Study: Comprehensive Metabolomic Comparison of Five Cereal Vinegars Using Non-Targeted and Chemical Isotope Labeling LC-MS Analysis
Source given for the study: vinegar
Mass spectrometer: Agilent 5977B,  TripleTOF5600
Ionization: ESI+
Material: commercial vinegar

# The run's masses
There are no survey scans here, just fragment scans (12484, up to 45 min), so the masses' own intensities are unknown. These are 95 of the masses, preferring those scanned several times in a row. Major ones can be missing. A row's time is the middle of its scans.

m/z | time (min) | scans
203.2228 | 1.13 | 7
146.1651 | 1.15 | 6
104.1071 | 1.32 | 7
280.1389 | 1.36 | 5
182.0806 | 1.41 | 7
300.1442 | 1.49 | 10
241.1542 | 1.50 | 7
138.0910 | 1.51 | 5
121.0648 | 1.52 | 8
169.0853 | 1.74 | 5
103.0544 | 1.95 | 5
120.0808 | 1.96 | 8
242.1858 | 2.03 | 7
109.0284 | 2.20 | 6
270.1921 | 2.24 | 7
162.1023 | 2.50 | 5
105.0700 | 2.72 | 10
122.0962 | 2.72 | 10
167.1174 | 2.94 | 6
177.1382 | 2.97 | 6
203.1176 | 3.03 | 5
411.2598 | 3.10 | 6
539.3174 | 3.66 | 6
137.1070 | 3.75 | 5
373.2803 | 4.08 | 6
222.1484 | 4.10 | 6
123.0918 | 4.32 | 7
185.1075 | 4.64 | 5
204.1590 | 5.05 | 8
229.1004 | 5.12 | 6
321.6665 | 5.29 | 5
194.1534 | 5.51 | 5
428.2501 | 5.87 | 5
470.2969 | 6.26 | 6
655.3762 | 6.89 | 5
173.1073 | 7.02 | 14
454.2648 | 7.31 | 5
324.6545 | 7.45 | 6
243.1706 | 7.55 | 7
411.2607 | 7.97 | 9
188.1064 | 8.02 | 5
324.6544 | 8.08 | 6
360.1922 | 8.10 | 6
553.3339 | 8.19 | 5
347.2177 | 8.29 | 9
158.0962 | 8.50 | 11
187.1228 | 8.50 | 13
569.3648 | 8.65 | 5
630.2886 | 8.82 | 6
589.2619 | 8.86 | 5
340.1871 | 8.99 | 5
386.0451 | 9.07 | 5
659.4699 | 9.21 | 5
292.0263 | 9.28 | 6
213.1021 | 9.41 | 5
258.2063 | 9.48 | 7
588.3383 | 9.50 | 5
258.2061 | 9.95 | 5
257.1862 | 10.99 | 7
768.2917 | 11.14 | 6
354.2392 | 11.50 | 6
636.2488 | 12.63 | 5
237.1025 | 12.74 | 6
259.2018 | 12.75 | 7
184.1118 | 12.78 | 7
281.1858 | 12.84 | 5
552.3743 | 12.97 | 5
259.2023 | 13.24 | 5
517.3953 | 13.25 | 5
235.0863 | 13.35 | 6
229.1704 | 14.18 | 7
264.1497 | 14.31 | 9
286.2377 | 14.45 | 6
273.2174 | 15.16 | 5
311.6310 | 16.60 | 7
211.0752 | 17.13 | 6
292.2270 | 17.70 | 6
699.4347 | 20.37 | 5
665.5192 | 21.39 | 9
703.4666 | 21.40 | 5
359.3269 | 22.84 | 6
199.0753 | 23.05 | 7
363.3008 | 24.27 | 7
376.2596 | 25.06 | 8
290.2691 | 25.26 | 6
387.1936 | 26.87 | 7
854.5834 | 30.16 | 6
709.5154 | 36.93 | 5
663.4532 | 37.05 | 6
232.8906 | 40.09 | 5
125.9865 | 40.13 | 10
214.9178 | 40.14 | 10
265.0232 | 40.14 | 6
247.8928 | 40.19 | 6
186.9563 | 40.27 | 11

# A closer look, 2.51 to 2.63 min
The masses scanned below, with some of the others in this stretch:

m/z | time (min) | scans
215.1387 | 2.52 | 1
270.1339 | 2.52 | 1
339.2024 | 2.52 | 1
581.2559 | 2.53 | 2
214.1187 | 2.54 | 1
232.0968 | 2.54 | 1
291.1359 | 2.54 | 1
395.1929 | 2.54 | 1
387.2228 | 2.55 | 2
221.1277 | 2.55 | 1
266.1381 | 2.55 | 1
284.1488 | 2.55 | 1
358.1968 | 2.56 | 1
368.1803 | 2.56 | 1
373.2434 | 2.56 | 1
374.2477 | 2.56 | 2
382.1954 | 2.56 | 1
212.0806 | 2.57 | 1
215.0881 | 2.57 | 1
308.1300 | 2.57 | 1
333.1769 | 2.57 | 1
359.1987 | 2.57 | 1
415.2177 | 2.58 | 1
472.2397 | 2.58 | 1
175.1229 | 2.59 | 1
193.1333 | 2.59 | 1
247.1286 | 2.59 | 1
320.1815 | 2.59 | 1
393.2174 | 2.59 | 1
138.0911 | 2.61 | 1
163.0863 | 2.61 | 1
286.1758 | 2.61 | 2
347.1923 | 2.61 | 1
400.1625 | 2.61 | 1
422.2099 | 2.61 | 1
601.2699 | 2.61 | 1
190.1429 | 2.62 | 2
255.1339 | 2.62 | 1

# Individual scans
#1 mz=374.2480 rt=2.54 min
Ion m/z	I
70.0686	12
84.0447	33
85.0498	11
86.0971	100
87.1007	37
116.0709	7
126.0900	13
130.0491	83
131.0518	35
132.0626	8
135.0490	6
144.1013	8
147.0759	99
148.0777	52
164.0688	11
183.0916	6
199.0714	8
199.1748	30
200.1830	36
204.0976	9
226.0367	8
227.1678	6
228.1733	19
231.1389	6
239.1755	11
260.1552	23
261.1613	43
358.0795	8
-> [M+H]+ of C17H32N4O5; a weak lead is Ile-Ile-Gln, CCC(C)C(N)C(=O)NC(C(=O)NC(CCC(N)=O)C(=O)O)C(C)CC or something close to it. (p = 0.52) Likely class: Polypeptides. The selected precursor is its M+1 isotope peak.

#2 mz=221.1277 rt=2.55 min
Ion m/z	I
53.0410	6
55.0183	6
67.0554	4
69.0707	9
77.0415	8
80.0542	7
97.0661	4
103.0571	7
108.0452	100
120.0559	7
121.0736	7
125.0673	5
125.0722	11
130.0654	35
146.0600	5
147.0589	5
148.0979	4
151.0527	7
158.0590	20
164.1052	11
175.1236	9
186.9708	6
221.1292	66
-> Likely formula C12H16N2O2 ([M+H]+, ion C12H17N2O2+). (p = 0.79).
Peak assignments: 221.1292 = precursor; 175.1236 = C11H15N2+ (CH2O2 lost); 158.0590 = C10H8NO+; 146.0600 = C9H8NO+ (C3H9NO lost); 130.0654 = C9H8N+ (C3H9NO2 lost); 125.0722 = C6H9N2O+ (C6H8O lost); 108.0452 = C6H6NO+; 69.0707 = C5H9+; 67.0554 = C5H7+; 55.0183 = C3H3O+

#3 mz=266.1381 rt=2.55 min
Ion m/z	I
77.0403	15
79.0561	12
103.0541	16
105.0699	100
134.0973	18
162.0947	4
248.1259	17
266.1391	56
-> The ion is C14H20NO4+. (p = 1.00).
Chance of each structure for C14H21NO5 [M+H-H2O]+: 0.11 3,4,5,6-tetrahydroxy-2-(2-phenylethylamino)hexanal, O=CC(NCCc1ccccc1)C(O)C(O)C(O)CO; 0.89 not listed
Peak assignments: 266.1391 = precursor; 134.0973 = C9H12N+; 105.0699 = C8H9+; 103.0541 = C8H7+

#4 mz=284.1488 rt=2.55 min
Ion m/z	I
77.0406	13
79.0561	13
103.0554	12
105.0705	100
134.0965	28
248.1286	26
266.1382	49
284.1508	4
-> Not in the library, but it fragments like a known compound (OCC(O)C(O)C(O)CNCCc1ccccc1) offset by +27.9949 = +CO. Likely C14H21NO5, observed as [M+H]+. The formula is firmer than the structure.
Peak assignments: 284.1508 = precursor; 266.1382 = C14H20NO4+ (H2O lost); 248.1286 = C14H18NO3+ (2 H2O lost); 134.0965 = C9H12N+; 105.0705 = C8H9+

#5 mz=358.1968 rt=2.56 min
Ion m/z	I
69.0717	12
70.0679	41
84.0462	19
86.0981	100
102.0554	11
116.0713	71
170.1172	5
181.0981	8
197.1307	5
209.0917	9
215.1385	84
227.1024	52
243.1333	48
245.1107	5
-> The ion is C16H28N3O6+. (p = 1.00). Likely class: Carboxylic acids and derivatives.
Peak assignments: 243.1333 = C11H19N2O4+; 227.1024 = C10H15N2O4+; 215.1385 = C10H19N2O3+; 209.0917 = C10H13N2O3+; 181.0981 = C9H13N2O2+; 170.1172 = C9H16NO2+; 116.0713 = C5H10NO2+; 102.0554 = C4H8NO2+

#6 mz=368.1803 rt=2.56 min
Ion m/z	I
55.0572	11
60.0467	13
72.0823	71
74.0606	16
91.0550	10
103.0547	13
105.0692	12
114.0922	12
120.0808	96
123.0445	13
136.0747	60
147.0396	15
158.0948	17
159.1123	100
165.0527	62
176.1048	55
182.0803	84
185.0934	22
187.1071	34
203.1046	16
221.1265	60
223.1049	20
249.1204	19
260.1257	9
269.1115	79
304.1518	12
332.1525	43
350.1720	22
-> [M+H]+ of C17H25N3O6; a weak lead is Val-Ser-Tyr, CC(C)C(N)C(=O)NC(CO)C(=O)NC(Cc1ccc(O)cc1)C(=O)O or something close to it. (p = 0.52).
Chance of each structure for C17H25N3O6 [M+H]+: 0.23 Val-Ser-Tyr, CC(C)C(N)C(=O)NC(CO)C(=O)NC(Cc1ccc(O)cc1)C(=O)O; 0.77 not listed
Peak assignments: 350.1720 = C17H24N3O5+ (H2O lost); 304.1518 = C12H22N3O6+ (C5H4 lost); 269.1115 = C12H17N2O5+ (C5H9NO lost); 203.1046 = C11H13N3O+•; 187.1071 = C8H15N2O3+; 185.0934 = C8H13N2O3+; 182.0803 = C9H12NO3+; 165.0527 = C7H7N3O2+•; 159.1123 = C7H15N2O2+; 147.0396 = C4H7N2O4+; 136.0747 = C8H10NO+; 123.0445 = C7H7O2+; 120.0808 = C8H10N+; 114.0922 = C6H12NO+; 105.0692 = C8H9+; 103.0547 = C8H7+; 91.0550 = C7H7+; 74.0606 = C3H8NO+

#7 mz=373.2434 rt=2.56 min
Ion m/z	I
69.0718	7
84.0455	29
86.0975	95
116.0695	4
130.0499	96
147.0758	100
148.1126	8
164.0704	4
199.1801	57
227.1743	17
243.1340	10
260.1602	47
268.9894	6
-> Likely formula C17H32N4O5 ([M+H]+, ion C17H33N4O5+). (p = 0.98). Likely class: Polypeptides.
Chance of each structure for C17H32N4O5 [M+H]+: 0.12 Leu-Leu-Gln, CC(C)CC(N)C(=O)NC(CC(C)C)C(=O)NC(CCC(N)=O)C(=O)O; 0.09 Ile-Ile-Gln, CCC(C)C(N)C(=O)NC(C(=O)NC(CCC(N)=O)C(=O)O)C(C)CC; 0.08 Leu-Ile-Gln, CCC(C)C(NC(=O)C(N)CC(C)C)C(=O)NC(CCC(N)=O)C(=O)O; 0.07 Ile-Leu-Gln, CCC(C)C(N)C(=O)NC(CC(C)C)C(=O)NC(CCC(N)=O)C(=O)O; 0.64 not listed
Peak assignments: 260.1602 = C11H22N3O4+; 243.1340 = C11H19N2O4+; 227.1743 = C12H23N2O2+; 199.1801 = C11H23N2O+; 164.0704 = C9H10NO2+; 148.1126 = C10H14N+; 147.0758 = C5H11N2O3+; 130.0499 = C5H8NO3+; 86.0975 = C5H12N+; 84.0455 = C4H6NO+

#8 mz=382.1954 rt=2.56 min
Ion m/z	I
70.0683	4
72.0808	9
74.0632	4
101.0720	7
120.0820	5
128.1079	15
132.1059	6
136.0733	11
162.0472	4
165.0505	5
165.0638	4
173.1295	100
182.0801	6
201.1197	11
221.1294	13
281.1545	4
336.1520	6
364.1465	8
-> Tentative composition C18H28N3O6+. This scan alone may not settle the call. (p = 0.68).
Chance of each structure for C18H27N3O6 [M+H]+: 0.13 Thr-Val-Tyr, CC(C)C(NC(=O)C(N)C(C)O)C(=O)NC(Cc1ccc(O)cc1)C(=O)O; 0.05 Val-Thr-Tyr, CC(C)C(N)C(=O)NC(C(=O)NC(Cc1ccc(O)cc1)C(=O)O)C(C)O; 0.03 Ser-Ile-Tyr, CCC(C)C(NC(=O)C(N)CO)C(=O)NC(Cc1ccc(O)cc1)C(=O)O; 0.03 Ser-Leu-Tyr, CC(C)CC(NC(=O)C(N)CO)C(=O)NC(Cc1ccc(O)cc1)C(=O)O; 0.76 not listed
Peak assignments: 221.1294 = C12H17N2O2+; 182.0801 = C9H12NO3+; 173.1295 = C8H17N2O2+; 165.0505 = C4H9N2O5+; 128.1079 = C7H14NO+; 120.0820 = C8H10N+; 101.0720 = C4H9N2O+; 72.0808 = C4H10N+

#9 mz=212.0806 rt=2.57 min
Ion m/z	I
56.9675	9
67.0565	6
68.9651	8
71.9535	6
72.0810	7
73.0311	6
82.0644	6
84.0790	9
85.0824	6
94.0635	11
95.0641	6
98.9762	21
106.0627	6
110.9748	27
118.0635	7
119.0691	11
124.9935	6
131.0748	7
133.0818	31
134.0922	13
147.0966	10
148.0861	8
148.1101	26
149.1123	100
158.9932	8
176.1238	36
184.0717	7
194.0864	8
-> Low-mass fragments fit 72.0810 C4H10N+.

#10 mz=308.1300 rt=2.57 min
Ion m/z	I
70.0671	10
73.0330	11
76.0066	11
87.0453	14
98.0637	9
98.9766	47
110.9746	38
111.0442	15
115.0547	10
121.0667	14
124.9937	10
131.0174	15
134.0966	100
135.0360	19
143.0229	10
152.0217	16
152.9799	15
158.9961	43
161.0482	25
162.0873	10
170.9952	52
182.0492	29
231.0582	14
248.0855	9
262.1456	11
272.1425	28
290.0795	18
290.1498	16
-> Low-mass fragments fit 134.0966 C9H12N+, 115.0547 C9H7+, 87.0453 C4H7O2+.

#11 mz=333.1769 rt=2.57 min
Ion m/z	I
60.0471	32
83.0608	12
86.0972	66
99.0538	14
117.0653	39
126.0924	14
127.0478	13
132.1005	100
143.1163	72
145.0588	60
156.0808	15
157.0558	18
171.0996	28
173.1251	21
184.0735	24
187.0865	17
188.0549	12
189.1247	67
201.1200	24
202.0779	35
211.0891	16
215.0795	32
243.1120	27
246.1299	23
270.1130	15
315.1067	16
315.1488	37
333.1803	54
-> Low-mass fragments fit 156.0808 C11H10N+, 126.0924 C7H12NO+, 117.0653 C4H9N2O2+, 86.0972 C5H12N+, 83.0608 C4H7N2+.

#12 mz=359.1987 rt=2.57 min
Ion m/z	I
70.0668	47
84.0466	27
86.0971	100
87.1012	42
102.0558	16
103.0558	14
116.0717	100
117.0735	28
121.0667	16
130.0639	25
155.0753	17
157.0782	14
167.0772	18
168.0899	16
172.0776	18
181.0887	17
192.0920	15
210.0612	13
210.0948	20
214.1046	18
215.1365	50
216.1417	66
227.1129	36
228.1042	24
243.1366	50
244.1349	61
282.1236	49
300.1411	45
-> Tentative composition C16H28N3O6+. The selected precursor is its M+1 isotope peak.

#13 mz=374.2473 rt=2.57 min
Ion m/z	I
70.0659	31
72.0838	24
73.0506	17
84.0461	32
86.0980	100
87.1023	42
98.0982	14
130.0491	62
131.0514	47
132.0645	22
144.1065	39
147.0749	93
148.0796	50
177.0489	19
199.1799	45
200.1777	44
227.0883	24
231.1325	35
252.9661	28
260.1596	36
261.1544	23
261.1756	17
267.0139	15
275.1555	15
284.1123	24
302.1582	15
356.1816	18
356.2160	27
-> The ion is C17H33N4O5+. The selected precursor is its M+1 isotope peak.

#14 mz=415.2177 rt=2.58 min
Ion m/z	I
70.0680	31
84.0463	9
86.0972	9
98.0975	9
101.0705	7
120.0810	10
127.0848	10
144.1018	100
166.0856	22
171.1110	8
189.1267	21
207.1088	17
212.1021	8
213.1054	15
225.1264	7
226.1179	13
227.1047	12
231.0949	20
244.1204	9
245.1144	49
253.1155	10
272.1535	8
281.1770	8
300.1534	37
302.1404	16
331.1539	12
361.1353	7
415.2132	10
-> Low-mass fragments fit 120.0810 C8H10N+, 101.0705 C4H9N2O+, 98.0975 C6H12N+, 86.0972 C5H12N+.

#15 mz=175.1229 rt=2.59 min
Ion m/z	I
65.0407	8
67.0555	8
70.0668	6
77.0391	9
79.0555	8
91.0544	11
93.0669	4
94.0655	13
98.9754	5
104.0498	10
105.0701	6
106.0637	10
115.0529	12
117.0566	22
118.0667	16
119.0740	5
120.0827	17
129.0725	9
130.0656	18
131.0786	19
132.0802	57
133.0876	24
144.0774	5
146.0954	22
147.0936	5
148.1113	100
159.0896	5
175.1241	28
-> Likely formula C11H14N2 ([M+H]+, ion C11H15N2+). (p = 0.74).
Peak assignments: 175.1241 = precursor; 148.1113 = C10H14N+ (HCN lost); 146.0954 = C10H12N+ (CH3N lost); 132.0802 = C9H10N+ (C2H5N lost); 130.0656 = C9H8N+ (C2H7N lost); 117.0566 = C8H7N+•; 105.0701 = C8H9+ (C3H6N2 lost); 104.0498 = C7H6N+ (C4H9N lost); 94.0655 = C6H8N+ (C5H7N lost); 91.0544 = C7H7+ (C4H8N2 lost); 79.0555 = C6H7+ (C5H8N2 lost); 77.0391 = C6H5+ (C5H10N2 lost)

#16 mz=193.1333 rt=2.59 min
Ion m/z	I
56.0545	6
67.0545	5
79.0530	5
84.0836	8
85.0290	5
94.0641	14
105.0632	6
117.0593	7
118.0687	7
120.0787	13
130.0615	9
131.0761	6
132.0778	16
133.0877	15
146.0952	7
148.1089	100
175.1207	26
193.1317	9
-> Likely formula C11H16N2O ([M+H]+, ion C11H17N2O+). Some main peaks are unassigned, so the spectrum may be mixed.

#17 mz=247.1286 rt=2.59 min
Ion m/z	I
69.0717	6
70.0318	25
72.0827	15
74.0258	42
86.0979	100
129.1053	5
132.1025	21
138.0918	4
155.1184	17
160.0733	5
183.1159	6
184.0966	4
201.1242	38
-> The ion is C10H19N2O5+. This scan alone may not settle the call.

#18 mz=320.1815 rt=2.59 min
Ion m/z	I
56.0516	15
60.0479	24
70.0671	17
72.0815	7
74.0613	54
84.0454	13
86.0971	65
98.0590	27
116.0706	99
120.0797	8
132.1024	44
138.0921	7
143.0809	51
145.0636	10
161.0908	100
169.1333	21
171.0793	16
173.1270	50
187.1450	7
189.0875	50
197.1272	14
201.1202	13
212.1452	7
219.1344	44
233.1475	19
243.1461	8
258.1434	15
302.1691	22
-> Likely formula C13H25N3O6 ([M+H]+, ion C13H26N3O6+). (p = 0.97). Likely class: Polypeptides.
Peak assignments: 302.1691 = C13H24N3O5+ (H2O lost); 258.1434 = C11H20N3O4+ (C2H6O2 lost); 219.1344 = C9H19N2O4+; 197.1272 = C10H17N2O2+; 189.0875 = C7H13N2O4+; 187.1450 = C9H19N2O2+; 169.1333 = C9H17N2O+; 143.0809 = C6H11N2O2+; 138.0921 = C8H12NO+; 132.1024 = C6H14NO2+; 120.0797 = C8H10N+; 116.0706 = C5H10NO2+; 98.0590 = C5H8NO+; 86.0971 = C5H12N+; 84.0454 = C4H6NO+; 72.0815 = C4H10N+

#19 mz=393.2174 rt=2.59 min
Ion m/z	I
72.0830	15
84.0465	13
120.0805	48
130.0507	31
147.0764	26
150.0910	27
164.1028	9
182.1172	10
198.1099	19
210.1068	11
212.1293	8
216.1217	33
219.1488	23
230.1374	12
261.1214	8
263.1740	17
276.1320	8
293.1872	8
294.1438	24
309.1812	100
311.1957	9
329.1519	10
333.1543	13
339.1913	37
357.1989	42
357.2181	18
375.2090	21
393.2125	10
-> Neutral losses: H2O to 375.2090, 2 H2O to 357.1989. Low-mass fragments fit 130.0507 C5H8NO3+, 120.0805 C8H10N+.

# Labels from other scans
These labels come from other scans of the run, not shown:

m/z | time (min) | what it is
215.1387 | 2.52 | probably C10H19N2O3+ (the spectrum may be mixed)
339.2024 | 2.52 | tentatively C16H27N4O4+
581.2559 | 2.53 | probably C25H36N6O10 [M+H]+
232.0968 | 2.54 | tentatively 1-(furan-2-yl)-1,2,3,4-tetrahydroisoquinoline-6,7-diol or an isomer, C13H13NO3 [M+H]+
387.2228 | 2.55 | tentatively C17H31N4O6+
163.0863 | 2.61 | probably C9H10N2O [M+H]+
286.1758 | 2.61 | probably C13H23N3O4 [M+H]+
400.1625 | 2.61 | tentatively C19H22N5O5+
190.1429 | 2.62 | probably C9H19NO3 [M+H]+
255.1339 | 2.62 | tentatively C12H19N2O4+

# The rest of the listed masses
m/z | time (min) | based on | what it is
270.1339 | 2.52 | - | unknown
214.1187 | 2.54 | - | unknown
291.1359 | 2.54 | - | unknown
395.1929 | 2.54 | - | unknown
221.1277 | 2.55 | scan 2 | probably C12H16N2O2 [M+H]+
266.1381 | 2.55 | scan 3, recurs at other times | C14H20NO4+ (perhaps background, or a peak's tail)
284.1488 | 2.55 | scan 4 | probably C14H21NO5 [M+H]+
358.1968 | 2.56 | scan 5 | C16H28N3O6+
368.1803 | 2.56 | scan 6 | tentatively Val-Ser-Tyr or an isomer, C17H25N3O6 [M+H]+
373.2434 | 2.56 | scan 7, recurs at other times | probably C17H32N4O5 [M+H]+ (perhaps background, or a peak's tail)
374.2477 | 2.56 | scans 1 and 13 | perhaps an isotope peak of C17H33N4O5+
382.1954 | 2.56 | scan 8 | tentatively C18H28N3O6+
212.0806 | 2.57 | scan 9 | unknown
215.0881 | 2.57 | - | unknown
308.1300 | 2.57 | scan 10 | unknown
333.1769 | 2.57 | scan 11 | unknown
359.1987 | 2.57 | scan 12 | perhaps an isotope peak of C16H28N3O6+
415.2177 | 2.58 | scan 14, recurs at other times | unknown (perhaps background, or a peak's tail)
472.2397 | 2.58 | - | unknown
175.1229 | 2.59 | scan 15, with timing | probably [M+H-H2O]+ of the molecule that gives 193.1333 (C11H16N2O)
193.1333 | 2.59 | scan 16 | probably C11H16N2O [M+H]+ (the spectrum may be mixed)
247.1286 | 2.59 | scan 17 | probably C10H19N2O5+
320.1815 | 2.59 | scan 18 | probably C13H25N3O6 [M+H]+
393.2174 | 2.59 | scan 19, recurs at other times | unknown (perhaps background, or a peak's tail)
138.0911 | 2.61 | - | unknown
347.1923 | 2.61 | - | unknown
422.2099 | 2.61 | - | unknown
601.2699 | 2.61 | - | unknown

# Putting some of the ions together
- At 2.59 min, 2 masses probably come from one molecule, C11H16N2O: 193.1333 [M+H]+ and 175.1229 [M+H-H2O]+.